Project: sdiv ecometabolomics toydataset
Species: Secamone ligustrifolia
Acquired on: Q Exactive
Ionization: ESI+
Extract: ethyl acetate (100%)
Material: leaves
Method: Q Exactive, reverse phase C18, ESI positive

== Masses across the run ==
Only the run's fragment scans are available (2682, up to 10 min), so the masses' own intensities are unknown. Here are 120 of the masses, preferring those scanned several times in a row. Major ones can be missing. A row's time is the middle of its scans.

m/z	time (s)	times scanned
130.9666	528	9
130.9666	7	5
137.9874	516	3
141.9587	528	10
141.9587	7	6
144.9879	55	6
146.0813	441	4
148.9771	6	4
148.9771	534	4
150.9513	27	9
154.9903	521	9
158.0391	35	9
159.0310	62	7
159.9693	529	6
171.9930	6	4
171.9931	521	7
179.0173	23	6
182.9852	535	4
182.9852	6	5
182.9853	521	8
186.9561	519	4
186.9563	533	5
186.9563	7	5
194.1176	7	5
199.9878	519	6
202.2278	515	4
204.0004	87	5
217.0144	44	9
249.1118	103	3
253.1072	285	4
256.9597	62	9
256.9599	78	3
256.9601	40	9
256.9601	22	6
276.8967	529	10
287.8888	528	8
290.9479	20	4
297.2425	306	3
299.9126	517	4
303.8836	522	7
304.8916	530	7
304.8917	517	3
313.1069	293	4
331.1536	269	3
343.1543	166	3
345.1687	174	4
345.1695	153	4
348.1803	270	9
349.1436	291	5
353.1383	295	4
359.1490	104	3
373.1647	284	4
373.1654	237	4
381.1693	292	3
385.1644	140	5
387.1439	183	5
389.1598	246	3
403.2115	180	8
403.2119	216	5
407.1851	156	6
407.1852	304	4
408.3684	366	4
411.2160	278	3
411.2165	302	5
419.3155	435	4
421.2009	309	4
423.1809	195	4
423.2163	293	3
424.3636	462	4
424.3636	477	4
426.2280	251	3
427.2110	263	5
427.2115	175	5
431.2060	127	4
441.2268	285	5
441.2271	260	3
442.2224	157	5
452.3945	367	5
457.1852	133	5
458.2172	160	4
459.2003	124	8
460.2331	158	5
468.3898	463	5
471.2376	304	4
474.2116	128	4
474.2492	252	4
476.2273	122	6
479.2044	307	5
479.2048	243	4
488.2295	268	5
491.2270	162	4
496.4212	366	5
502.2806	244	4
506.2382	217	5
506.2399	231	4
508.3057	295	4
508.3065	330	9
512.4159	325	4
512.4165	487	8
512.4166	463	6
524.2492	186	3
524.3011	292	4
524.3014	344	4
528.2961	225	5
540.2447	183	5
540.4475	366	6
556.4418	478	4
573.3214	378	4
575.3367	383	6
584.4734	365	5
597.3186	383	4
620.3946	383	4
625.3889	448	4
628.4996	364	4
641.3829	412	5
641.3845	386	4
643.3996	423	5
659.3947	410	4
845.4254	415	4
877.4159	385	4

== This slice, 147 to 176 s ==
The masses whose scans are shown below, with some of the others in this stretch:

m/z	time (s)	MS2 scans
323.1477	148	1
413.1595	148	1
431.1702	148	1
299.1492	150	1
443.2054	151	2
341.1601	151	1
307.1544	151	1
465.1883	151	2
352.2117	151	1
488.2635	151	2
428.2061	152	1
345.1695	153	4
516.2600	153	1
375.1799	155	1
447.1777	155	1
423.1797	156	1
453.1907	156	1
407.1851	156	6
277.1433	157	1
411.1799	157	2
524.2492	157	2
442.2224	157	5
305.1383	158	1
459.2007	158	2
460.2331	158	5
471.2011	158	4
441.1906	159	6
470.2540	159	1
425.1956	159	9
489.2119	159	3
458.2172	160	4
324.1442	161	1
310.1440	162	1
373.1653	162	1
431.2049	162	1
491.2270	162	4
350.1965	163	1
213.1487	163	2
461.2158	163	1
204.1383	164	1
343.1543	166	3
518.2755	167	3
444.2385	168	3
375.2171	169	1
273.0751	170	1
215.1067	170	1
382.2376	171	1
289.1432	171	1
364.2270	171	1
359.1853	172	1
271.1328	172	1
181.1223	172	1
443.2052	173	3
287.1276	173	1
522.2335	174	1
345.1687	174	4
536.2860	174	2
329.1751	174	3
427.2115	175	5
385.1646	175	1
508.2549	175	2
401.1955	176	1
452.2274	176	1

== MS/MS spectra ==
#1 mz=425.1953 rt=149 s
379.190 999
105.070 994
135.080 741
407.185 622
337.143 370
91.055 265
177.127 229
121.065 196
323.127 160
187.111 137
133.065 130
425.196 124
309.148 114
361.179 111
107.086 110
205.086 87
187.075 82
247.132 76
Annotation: Ion C25H29O6+, likely [M+H]+ of C25H28O6; structure open. A better scan would help confirm this. Estimated probability 0.81.
Peaks: 91.055: C7H7+; 105.070: C8H9+; 107.086: C8H11+; 121.065: C8H9O+; 133.065: C9H9O+; 135.080: C9H11O+; 177.127: C12H17O+; 205.086: C12H13O3+; 425.196: precursor

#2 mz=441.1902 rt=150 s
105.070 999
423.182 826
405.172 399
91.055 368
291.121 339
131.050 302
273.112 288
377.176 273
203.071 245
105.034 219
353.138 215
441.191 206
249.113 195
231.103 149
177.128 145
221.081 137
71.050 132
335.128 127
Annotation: Composition C25H29O7+; not identified further. Estimated probability 1.00.
Peaks: 71.050: C4H7O+; 91.055: C7H7+; 105.034: C7H5O+; 105.070: C8H9+; 131.050: C9H7O+; 177.128: C12H17O+; 203.071: C12H11O3+; 221.081: C12H13O4+; 231.103: C14H15O3+; 249.113: C14H17O4+ (loss of C11H12O3); 273.112: C16H17O4+ (loss of C9H12O3); 335.128: C21H19O4+ (loss of C4H10O3); 377.176: C24H25O4+ (loss of CH2O2 + H2O); 405.172: C25H25O5+ (loss of 2 H2O); 423.182: C25H27O6+ (loss of H2O); 441.191: precursor

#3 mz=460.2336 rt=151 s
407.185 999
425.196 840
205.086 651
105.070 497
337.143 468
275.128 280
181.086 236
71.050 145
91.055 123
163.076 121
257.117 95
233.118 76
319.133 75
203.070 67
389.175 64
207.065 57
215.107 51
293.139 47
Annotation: Ion C25H34NO7+, likely [M+NH4]+ of C25H30O7; structure open. Estimated probability 0.96.
Peaks: 71.050: C4H7O+; 91.055: C7H7+; 105.070: C8H9+; 163.076: C10H11O2+; 181.086: C10H13O3+; 203.070: C12H11O3+; 205.086: C12H13O3+; 207.065: C11H11O4+; 215.107: C14H15O2+; 233.118: C14H17O3+; 275.128: C16H19O4+ (loss of C9H15NO3); 293.139: C16H21O5+ (loss of C9H13NO2); 407.185: C25H27O5+ (loss of 2 H2O + NH3); 425.196: C25H29O6+ (loss of H2O + NH3)

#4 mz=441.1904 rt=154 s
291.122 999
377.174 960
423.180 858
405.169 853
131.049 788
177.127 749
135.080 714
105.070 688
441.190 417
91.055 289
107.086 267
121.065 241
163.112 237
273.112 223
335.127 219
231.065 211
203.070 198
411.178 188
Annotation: Ion C25H29O7+, likely [M+H]+ of C25H28O7; structure open. Estimated probability 0.83.
Peaks: 91.055: C7H7+; 105.070: C8H9+; 107.086: C8H11+; 121.065: C8H9O+; 131.049: C9H7O+; 135.080: C9H11O+; 163.112: C11H15O+; 177.127: C12H17O+; 423.180: C25H27O6+ (loss of H2O); 441.190: precursor

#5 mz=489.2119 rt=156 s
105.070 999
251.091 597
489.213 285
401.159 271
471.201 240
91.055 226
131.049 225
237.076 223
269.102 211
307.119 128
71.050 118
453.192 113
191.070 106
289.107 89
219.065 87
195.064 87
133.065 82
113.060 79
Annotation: Composition C26H33O9+; not identified further. Estimated probability 0.91.
Peaks: 71.050: C4H7O+; 91.055: C7H7+; 105.070: C8H9+; 113.060: C6H9O2+; 131.049: C9H7O+; 133.065: C9H9O+; 219.065: C12H11O4+; 251.091: C13H15O5+; 269.102: C13H17O6+; 307.119: C16H19O6+ (loss of C10H14O3); 453.192: C26H29O7+ (loss of 2 H2O); 489.213: precursor

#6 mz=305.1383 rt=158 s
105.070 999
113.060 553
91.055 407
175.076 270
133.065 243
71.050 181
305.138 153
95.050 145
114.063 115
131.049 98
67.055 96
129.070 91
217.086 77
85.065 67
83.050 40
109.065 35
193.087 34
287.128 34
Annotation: Ion C17H21O5+, likely [M+H]+ of C17H20O5; structure open. Estimated probability 0.86.
Peaks: 67.055: C5H7+; 71.050: C4H7O+; 83.050: C5H7O+; 85.065: C5H9O+; 91.055: C7H7+; 95.050: C6H7O+; 105.070: C8H9+; 113.060: C6H9O2+ (loss of C11H12O3); 129.070: C10H9+ (loss of C7H12O5); 131.049: C9H7O+ (loss of C8H14O4); 133.065: C9H9O+ (loss of C8H12O4); 175.076: C11H11O2+ (loss of C6H10O3); 217.086: C13H13O3+ (loss of C4H8O2); 305.138: precursor

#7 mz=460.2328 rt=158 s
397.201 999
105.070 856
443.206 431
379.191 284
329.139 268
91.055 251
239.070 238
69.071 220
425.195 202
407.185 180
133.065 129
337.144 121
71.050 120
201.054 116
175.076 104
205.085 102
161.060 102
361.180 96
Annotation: Ion C25H34NO7+, likely [M+NH4]+ of C25H30O7; structure open.

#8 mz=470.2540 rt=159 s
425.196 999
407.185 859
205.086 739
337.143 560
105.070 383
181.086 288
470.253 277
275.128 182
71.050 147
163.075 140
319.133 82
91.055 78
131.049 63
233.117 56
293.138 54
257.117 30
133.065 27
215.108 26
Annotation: By mass alone: 105.070 C8H9+, 91.055 C7H7+. Formula: undetermined. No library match.

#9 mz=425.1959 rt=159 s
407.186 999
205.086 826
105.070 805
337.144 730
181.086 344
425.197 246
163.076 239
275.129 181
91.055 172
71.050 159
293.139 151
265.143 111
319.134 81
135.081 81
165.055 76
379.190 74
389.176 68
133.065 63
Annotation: Composition C25H29O6+; not identified further. Estimated probability 0.99.
Peaks: 71.050: C4H7O+; 91.055: C7H7+; 105.070: C8H9+; 133.065: C9H9O+; 135.081: C9H11O+; 163.076: C10H11O2+; 165.055: C9H9O3+; 181.086: C10H13O3+; 205.086: C12H13O3+; 275.129: C16H19O4+ (loss of C9H10O2); 293.139: C16H21O5+ (loss of C9H8O); 319.134: C21H19O3+ (loss of C4H10O3); 337.144: C21H21O4+ (loss of C4H8O2); 389.176: C25H25O4+ (loss of 2 H2O); 407.186: C25H27O5+ (loss of H2O); 425.197: precursor

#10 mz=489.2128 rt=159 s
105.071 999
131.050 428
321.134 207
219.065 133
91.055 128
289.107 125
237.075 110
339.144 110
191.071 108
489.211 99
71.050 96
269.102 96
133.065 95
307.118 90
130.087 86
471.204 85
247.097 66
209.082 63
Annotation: Composition C26H33O9+; not identified further. Estimated probability 0.91.
Peaks: 71.050: C4H7O+; 91.055: C7H7+; 105.071: C8H9+; 131.050: C9H7O+; 133.065: C9H9O+; 191.071: C11H11O3+; 209.082: C11H13O4+; 247.097: C14H15O4+; 269.102: C13H17O6+; 289.107: C16H17O5+; 307.118: C16H19O6+ (loss of C10H14O3); 321.134: C17H21O6+ (loss of C9H12O3); 339.144: C17H23O7+ (loss of C9H10O2); 471.204: C26H31O8+ (loss of H2O); 489.211: precursor

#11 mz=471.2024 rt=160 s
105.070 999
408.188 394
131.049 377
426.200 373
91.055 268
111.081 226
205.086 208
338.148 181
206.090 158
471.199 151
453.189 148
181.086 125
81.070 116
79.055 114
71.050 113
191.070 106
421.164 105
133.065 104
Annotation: Composition C26H31O8+; not identified further. Estimated probability 1.00.
Peaks: 71.050: C4H7O+; 79.055: C6H7+; 81.070: C6H9+; 91.055: C7H7+; 105.070: C8H9+; 111.081: C7H11O+; 131.049: C9H7O+; 133.065: C9H9O+; 181.086: C10H13O3+; 191.070: C11H11O3+; 205.086: C12H13O3+; 471.199: precursor

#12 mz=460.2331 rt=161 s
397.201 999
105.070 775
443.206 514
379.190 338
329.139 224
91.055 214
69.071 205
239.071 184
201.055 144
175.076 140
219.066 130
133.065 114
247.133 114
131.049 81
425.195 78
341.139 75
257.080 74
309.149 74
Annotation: Ion C25H34NO7+, likely [M+NH4]+ of C25H30O7; structure open. Estimated probability 0.99.
Peaks: 69.071: C5H9+; 91.055: C7H7+; 105.070: C8H9+; 131.049: C9H7O+; 133.065: C9H9O+; 175.076: C11H11O2+; 201.055: C12H9O3+; 219.066: C12H11O4+; 239.071: C15H11O3+; 247.133: C15H19O3+; 309.149: C20H21O3+ (loss of C5H13NO4); 329.139: C19H21O5+ (loss of C6H13NO2); 341.139: C20H21O5+ (loss of C5H13NO2); 397.201: C24H29O5+ (loss of CH5NO2)

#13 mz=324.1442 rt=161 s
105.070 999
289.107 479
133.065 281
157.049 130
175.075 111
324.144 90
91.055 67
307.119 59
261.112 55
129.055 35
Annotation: Best ion formula, uncertain: C16H22NO6+. Estimated probability 0.84.
Peaks: 91.055: C7H7+; 105.070: C8H9+; 133.065: C9H9O+ (loss of C7H13NO5); 157.049: C7H9O4+ (loss of C9H13NO2); 175.075: C11H11O2+ (loss of C5H11NO4); 261.112: C15H17O4+ (loss of CH5NO2); 289.107: C16H17O5+ (loss of H2O + NH3); 307.119: C16H19O6+ (loss of NH3); 324.144: precursor

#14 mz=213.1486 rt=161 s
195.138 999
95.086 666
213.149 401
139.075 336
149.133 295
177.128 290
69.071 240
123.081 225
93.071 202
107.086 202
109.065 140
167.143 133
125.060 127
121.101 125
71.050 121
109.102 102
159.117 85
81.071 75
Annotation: Composition C12H21O3+; not identified further. Estimated probability 1.00.
Peaks: 69.071: C5H9+ (loss of C7H12O3); 71.050: C4H7O+ (loss of C8H14O2); 81.071: C6H9+ (loss of C6H12O3); 93.071: C7H9+ (loss of C5H12O3); 95.086: C7H11+ (loss of C5H10O3); 107.086: C8H11+ (loss of C4H10O3); 109.065: C7H9O+ (loss of C5H12O2); 109.102: C8H13+ (loss of C4H8O3); 121.101: C9H13+ (loss of C3H8O3); 123.081: C8H11O+ (loss of C4H10O2); 125.060: C7H9O2+ (loss of C5H12O); 139.075: C8H11O2+ (loss of C4H10O); 149.133: C11H17+ (loss of CH2O2 + H2O); 159.117: C12H15+ (loss of 3 H2O); 167.143: C11H19O+ (loss of CH2O2); 177.128: C12H17O+ (loss of 2 H2O); 195.138: C12H19O2+ (loss of H2O); 213.149: precursor

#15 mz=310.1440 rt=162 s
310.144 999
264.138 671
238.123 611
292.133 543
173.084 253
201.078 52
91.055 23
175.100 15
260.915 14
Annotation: Composition C19H20NO3+; not identified further. Estimated probability 0.98.
Peaks: 173.084: C11H11NO+•; 238.123: C16H16NO+ (loss of C3H4O2); 264.138: C18H18NO+ (loss of CH2O2); 310.144: precursor

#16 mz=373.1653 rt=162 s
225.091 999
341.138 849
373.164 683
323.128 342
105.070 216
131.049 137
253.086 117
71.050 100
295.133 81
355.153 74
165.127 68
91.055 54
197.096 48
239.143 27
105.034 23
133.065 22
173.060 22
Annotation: Best ion formula, uncertain: C21H25O6+. Estimated probability 0.89.
Peaks: 71.050: C4H7O+; 91.055: C7H7+; 105.070: C8H9+; 131.049: C9H7O+; 165.127: C11H17O+; 197.096: C14H13O+ (loss of C7H12O5); 225.091: C15H13O2+ (loss of C6H12O4); 253.086: C16H13O3+ (loss of C5H12O3); 323.128: C20H19O4+; 341.138: C20H21O5+ (loss of CH4O); 373.164: precursor

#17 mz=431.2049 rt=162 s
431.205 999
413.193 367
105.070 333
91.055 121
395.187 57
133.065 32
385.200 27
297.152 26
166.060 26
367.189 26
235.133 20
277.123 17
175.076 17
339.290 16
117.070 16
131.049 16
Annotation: By mass alone: 105.070 C8H9+, 91.055 C7H7+. Formula: undetermined. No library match.

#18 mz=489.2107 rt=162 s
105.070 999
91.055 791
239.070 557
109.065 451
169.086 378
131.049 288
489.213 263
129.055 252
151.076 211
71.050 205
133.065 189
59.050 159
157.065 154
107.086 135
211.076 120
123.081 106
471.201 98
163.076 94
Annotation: Best ion formula, uncertain: C26H33O9+. A better scan would help confirm this. Estimated probability 0.88.
Peaks: 59.050: C3H7O+; 71.050: C4H7O+; 91.055: C7H7+; 105.070: C8H9+; 107.086: C8H11+; 109.065: C7H9O+; 123.081: C8H11O+; 129.055: C6H9O3+; 131.049: C9H7O+; 133.065: C9H9O+; 151.076: C9H11O2+; 157.065: C11H9O+; 163.076: C10H11O2+; 169.086: C9H13O3+; 211.076: C14H11O2+; 239.070: C15H11O3+; 489.213: precursor

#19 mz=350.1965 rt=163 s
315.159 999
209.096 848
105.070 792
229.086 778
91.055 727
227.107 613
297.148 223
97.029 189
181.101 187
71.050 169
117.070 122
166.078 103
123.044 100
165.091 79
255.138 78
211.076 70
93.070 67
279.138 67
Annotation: Best ion formula, uncertain: C19H28NO5+. Estimated probability 0.54.
Peaks: 71.050: C4H7O+; 91.055: C7H7+; 93.070: C7H9+; 97.029: C5H5O2+; 105.070: C8H9+; 117.070: C9H9+; 123.044: C7H7O2+; 165.091: C10H13O2+ (loss of C9H15NO3); 166.078: C13H10+•; 181.101: C14H13+; 255.138: C17H19O2+; 279.138: C19H19O2+; 315.159: C19H23O4+ (loss of H2O + NH3)

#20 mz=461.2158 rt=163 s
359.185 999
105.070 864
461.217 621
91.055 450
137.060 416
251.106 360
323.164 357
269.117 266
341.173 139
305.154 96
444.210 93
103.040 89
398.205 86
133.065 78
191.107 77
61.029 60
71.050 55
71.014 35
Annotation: Ion C25H33O8+, likely [M+H]+ of C25H32O8; structure open. A better scan would help confirm this. Estimated probability 0.78.
Peaks: 61.029: C2H5O2+; 71.050: C4H7O+; 91.055: C7H7+; 103.040: C4H7O3+; 105.070: C8H9+; 133.065: C9H9O+; 137.060: C8H9O2+; 191.107: C12H15O2+; 359.185: C21H27O5+ (loss of C4H6O3); 461.217: precursor

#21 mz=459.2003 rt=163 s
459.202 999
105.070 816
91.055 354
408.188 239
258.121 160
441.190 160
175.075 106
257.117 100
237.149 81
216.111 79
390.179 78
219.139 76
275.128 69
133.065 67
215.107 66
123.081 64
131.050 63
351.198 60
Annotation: Ion C25H31O8+, likely [M+H]+ of C25H30O8; structure open. A better scan would help confirm this. Estimated probability 0.73.
Peaks: 91.055: C7H7+; 105.070: C8H9+; 123.081: C8H11O+; 131.050: C9H7O+; 133.065: C9H9O+; 215.107: C14H15O2+; 219.139: C14H19O2+; 237.149: C14H21O3+; 275.128: C16H19O4+ (loss of C9H12O4); 351.198: C23H27O3+ (loss of C2H4O5); 459.202: precursor

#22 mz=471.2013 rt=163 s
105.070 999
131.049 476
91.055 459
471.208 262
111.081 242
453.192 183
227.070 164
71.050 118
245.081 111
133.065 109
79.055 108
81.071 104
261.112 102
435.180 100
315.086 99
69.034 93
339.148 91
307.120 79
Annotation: Composition C26H31O8+; not identified further. Estimated probability 1.00.
Peaks: 69.034: C4H5O+; 71.050: C4H7O+; 79.055: C6H7+; 81.071: C6H9+; 91.055: C7H7+; 105.070: C8H9+; 111.081: C7H11O+; 131.049: C9H7O+; 133.065: C9H9O+; 261.112: C15H17O4+; 307.120: C16H19O6+ (loss of C10H12O2); 315.086: C17H15O6+ (loss of C9H16O2); 453.192: C26H29O7+ (loss of H2O); 471.208: precursor

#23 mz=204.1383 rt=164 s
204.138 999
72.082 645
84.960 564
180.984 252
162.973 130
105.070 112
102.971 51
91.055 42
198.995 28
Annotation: Likely inorganic or metal-containing ion. Estimated probability 0.80.

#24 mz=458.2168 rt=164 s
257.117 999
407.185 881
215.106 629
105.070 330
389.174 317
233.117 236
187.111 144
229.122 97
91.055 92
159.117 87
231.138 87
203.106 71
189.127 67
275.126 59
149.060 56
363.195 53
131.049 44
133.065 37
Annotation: Best ion formula, uncertain: C25H32NO7+. A better scan would help confirm this.

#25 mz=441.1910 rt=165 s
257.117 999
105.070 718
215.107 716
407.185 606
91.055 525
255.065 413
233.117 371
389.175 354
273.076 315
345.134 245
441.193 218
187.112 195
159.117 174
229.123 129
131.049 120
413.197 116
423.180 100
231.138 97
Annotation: Best ion formula, uncertain: C25H29O7+. Estimated probability 0.83.
Peaks: 91.055: C7H7+; 105.070: C8H9+; 131.049: C9H7O+; 159.117: C12H15+; 187.112: C13H15O+; 215.107: C14H15O2+; 229.123: C15H17O2+; 231.138: C15H19O2+; 233.117: C14H17O3+; 255.065: C15H11O4+ (loss of C10H18O3); 257.117: C16H17O3+ (loss of C9H12O4); 273.076: C15H13O5+ (loss of C10H16O2); 345.134: C19H21O6+ (loss of C6H8O); 413.197: C24H29O6+ (loss of CO); 423.180: C25H27O6+ (loss of H2O); 441.193: precursor

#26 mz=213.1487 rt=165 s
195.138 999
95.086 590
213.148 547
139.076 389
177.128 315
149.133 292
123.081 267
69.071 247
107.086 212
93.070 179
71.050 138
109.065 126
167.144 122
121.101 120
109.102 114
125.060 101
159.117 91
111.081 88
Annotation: Ion C12H21O3+, likely [M+H]+ of C12H20O3; structure open. Estimated probability 0.86.
Peaks: 69.071: C5H9+ (loss of C7H12O3); 71.050: C4H7O+ (loss of C8H14O2); 93.070: C7H9+ (loss of C5H12O3); 95.086: C7H11+ (loss of C5H10O3); 107.086: C8H11+ (loss of C4H10O3); 109.065: C7H9O+ (loss of C5H12O2); 109.102: C8H13+ (loss of C4H8O3); 111.081: C7H11O+ (loss of C5H10O2); 121.101: C9H13+ (loss of C3H8O3); 123.081: C8H11O+ (loss of C4H10O2); 125.060: C7H9O2+ (loss of C5H12O); 139.076: C8H11O2+ (loss of C4H10O); 149.133: C11H17+ (loss of CH2O2 + H2O); 159.117: C12H15+ (loss of 3 H2O); 167.144: C11H19O+ (loss of CH2O2); 177.128: C12H17O+ (loss of 2 H2O); 195.138: C12H19O2+ (loss of H2O); 213.148: precursor

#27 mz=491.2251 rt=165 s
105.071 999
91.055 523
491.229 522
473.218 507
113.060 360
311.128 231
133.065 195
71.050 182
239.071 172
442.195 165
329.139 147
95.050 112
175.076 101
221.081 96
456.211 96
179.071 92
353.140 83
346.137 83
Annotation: Composition C26H35O9+; not identified further. Estimated probability 0.90.
Peaks: 71.050: C4H7O+; 91.055: C7H7+; 95.050: C6H7O+; 105.071: C8H9+; 113.060: C6H9O2+; 133.065: C9H9O+; 175.076: C11H11O2+; 179.071: C10H11O3+; 221.081: C12H13O4+; 239.071: C15H11O3+; 311.128: C19H19O4+ (loss of C7H16O5); 329.139: C19H21O5+ (loss of C7H14O4); 473.218: C26H33O8+ (loss of H2O); 491.229: precursor

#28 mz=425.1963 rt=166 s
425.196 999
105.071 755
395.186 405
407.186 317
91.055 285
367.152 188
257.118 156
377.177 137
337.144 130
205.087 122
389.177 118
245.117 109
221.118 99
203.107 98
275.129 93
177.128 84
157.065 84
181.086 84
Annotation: Composition C25H29O6+; not identified further. Estimated probability 0.99.
Peaks: 91.055: C7H7+; 105.071: C8H9+; 157.065: C11H9O+; 177.128: C12H17O+; 181.086: C10H13O3+; 203.107: C13H15O2+; 205.087: C12H13O3+; 221.118: C13H17O3+; 245.117: C15H17O3+ (loss of C10H12O3); 257.118: C16H17O3+ (loss of C9H12O3); 275.129: C16H19O4+ (loss of C9H10O2); 337.144: C21H21O4+ (loss of C4H8O2); 377.177: C24H25O4+ (loss of CH4O2); 389.177: C25H25O4+ (loss of 2 H2O); 395.186: C24H27O5+ (loss of CH2O); 407.186: C25H27O5+ (loss of H2O); 425.196: precursor

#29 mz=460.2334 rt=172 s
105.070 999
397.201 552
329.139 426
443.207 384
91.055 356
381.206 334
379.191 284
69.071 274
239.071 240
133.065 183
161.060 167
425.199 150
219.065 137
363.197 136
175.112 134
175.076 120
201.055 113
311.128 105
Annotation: Ion C25H34NO7+, likely [M+NH4]+ of C25H30O7; structure open. Estimated probability 0.98.
Peaks: 69.071: C5H9+; 91.055: C7H7+; 105.070: C8H9+; 133.065: C9H9O+; 161.060: C10H9O2+; 175.076: C11H11O2+; 175.112: C12H15O+; 201.055: C12H9O3+; 239.071: C15H11O3+; 311.128: C19H19O4+ (loss of C6H15NO3); 329.139: C19H21O5+ (loss of C6H13NO2); 363.197: C24H27O3+; 379.191: C24H27O4+; 381.206: C24H29O4+ (loss of CH5NO3); 397.201: C24H29O5+ (loss of CH5NO2); 425.199: C25H29O6+ (loss of H2O + NH3); 443.207: C25H31O7+ (loss of NH3)

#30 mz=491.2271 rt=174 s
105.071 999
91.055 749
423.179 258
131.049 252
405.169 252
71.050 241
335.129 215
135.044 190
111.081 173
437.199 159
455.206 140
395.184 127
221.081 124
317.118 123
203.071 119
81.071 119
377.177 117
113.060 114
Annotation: Composition C26H35O9+; not identified further. Estimated probability 0.90.
Peaks: 71.050: C4H7O+; 81.071: C6H9+; 91.055: C7H7+; 105.071: C8H9+; 111.081: C7H11O+; 113.060: C6H9O2+; 131.049: C9H7O+; 135.044: C8H7O2+; 203.071: C12H11O3+; 377.177: C24H25O4+; 437.199: C26H29O6+ (loss of 3 H2O)

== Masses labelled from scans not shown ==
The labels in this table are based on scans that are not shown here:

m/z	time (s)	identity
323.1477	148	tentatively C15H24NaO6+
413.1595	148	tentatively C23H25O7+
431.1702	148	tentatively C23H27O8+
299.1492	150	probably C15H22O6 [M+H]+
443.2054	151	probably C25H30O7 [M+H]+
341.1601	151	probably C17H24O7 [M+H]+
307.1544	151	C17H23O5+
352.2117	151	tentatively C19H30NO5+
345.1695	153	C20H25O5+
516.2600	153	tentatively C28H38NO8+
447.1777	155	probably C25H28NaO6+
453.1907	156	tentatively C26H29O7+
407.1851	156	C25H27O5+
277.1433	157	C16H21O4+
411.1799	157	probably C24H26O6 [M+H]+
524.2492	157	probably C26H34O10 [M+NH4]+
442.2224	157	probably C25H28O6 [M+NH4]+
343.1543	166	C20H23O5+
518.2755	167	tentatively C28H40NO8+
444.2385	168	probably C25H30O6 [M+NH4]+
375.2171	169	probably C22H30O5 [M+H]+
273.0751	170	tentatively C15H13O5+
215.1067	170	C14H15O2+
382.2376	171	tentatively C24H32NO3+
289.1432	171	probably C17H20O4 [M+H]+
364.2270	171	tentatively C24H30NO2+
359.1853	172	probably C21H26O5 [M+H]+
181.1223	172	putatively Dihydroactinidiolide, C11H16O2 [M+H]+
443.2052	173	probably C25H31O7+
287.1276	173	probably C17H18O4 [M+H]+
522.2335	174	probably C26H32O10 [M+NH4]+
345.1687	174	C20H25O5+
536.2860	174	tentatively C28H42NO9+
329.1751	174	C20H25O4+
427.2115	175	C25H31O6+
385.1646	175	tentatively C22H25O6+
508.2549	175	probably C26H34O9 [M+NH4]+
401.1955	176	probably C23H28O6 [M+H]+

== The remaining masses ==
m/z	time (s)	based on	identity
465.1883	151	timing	probably [M+Na]+ of the molecule that gives 443.2054 (C25H30O7)
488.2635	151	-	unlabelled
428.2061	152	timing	probably [M+NH4]+ of the molecule that gives 411.1799 (C24H26O6)
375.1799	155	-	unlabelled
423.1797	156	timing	probably [M+H-2H2O]+ of the molecule that gives 459.2007 (C25H30O8)
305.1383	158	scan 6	probably C17H20O5 [M+H]+
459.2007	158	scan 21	probably C25H30O8 [M+H]+
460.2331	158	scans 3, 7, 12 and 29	probably C25H30O7 [M+NH4]+
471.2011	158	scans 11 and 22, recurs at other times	C26H31O8+ (perhaps background, or a peak's tail)
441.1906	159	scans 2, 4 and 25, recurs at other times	probably C25H28O7 [M+H]+ (perhaps background, or a peak's tail)
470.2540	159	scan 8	unlabelled
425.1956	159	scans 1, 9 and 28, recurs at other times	probably C25H28O6 [M+H]+ (perhaps background, or a peak's tail)
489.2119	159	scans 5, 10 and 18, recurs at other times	C26H33O9+ (perhaps background, or a peak's tail)
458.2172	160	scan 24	tentatively C25H32NO7+
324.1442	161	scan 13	tentatively C16H22NO6+
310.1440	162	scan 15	C19H20NO3+
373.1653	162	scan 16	tentatively C21H25O6+
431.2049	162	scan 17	unlabelled
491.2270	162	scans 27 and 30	C26H35O9+
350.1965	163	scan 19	tentatively C19H28NO5+
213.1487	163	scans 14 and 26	probably C12H20O3 [M+H]+
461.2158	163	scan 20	probably C25H32O8 [M+H]+
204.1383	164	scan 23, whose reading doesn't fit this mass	unlabelled
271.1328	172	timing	probably [M+H-H2O]+ of the molecule that gives 289.1432 (C17H20O4)
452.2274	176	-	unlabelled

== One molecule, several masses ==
- At 151 s, 2 masses probably come from one molecule, C25H30O7: 443.2054 [M+H]+ and 465.1883 [M+Na]+.
- At 157 s, 2 masses probably come from one molecule, C24H26O6: 411.1799 [M+H]+ and 428.2061 [M+NH4]+.
- At 158 s, 2 masses probably come from one molecule, C25H30O8: 459.2007 [M+H]+ and 423.1797 [M+H-2H2O]+.
- At 171 s, 2 masses probably come from one molecule, C17H20O4: 289.1432 [M+H]+ and 271.1328 [M+H-H2O]+.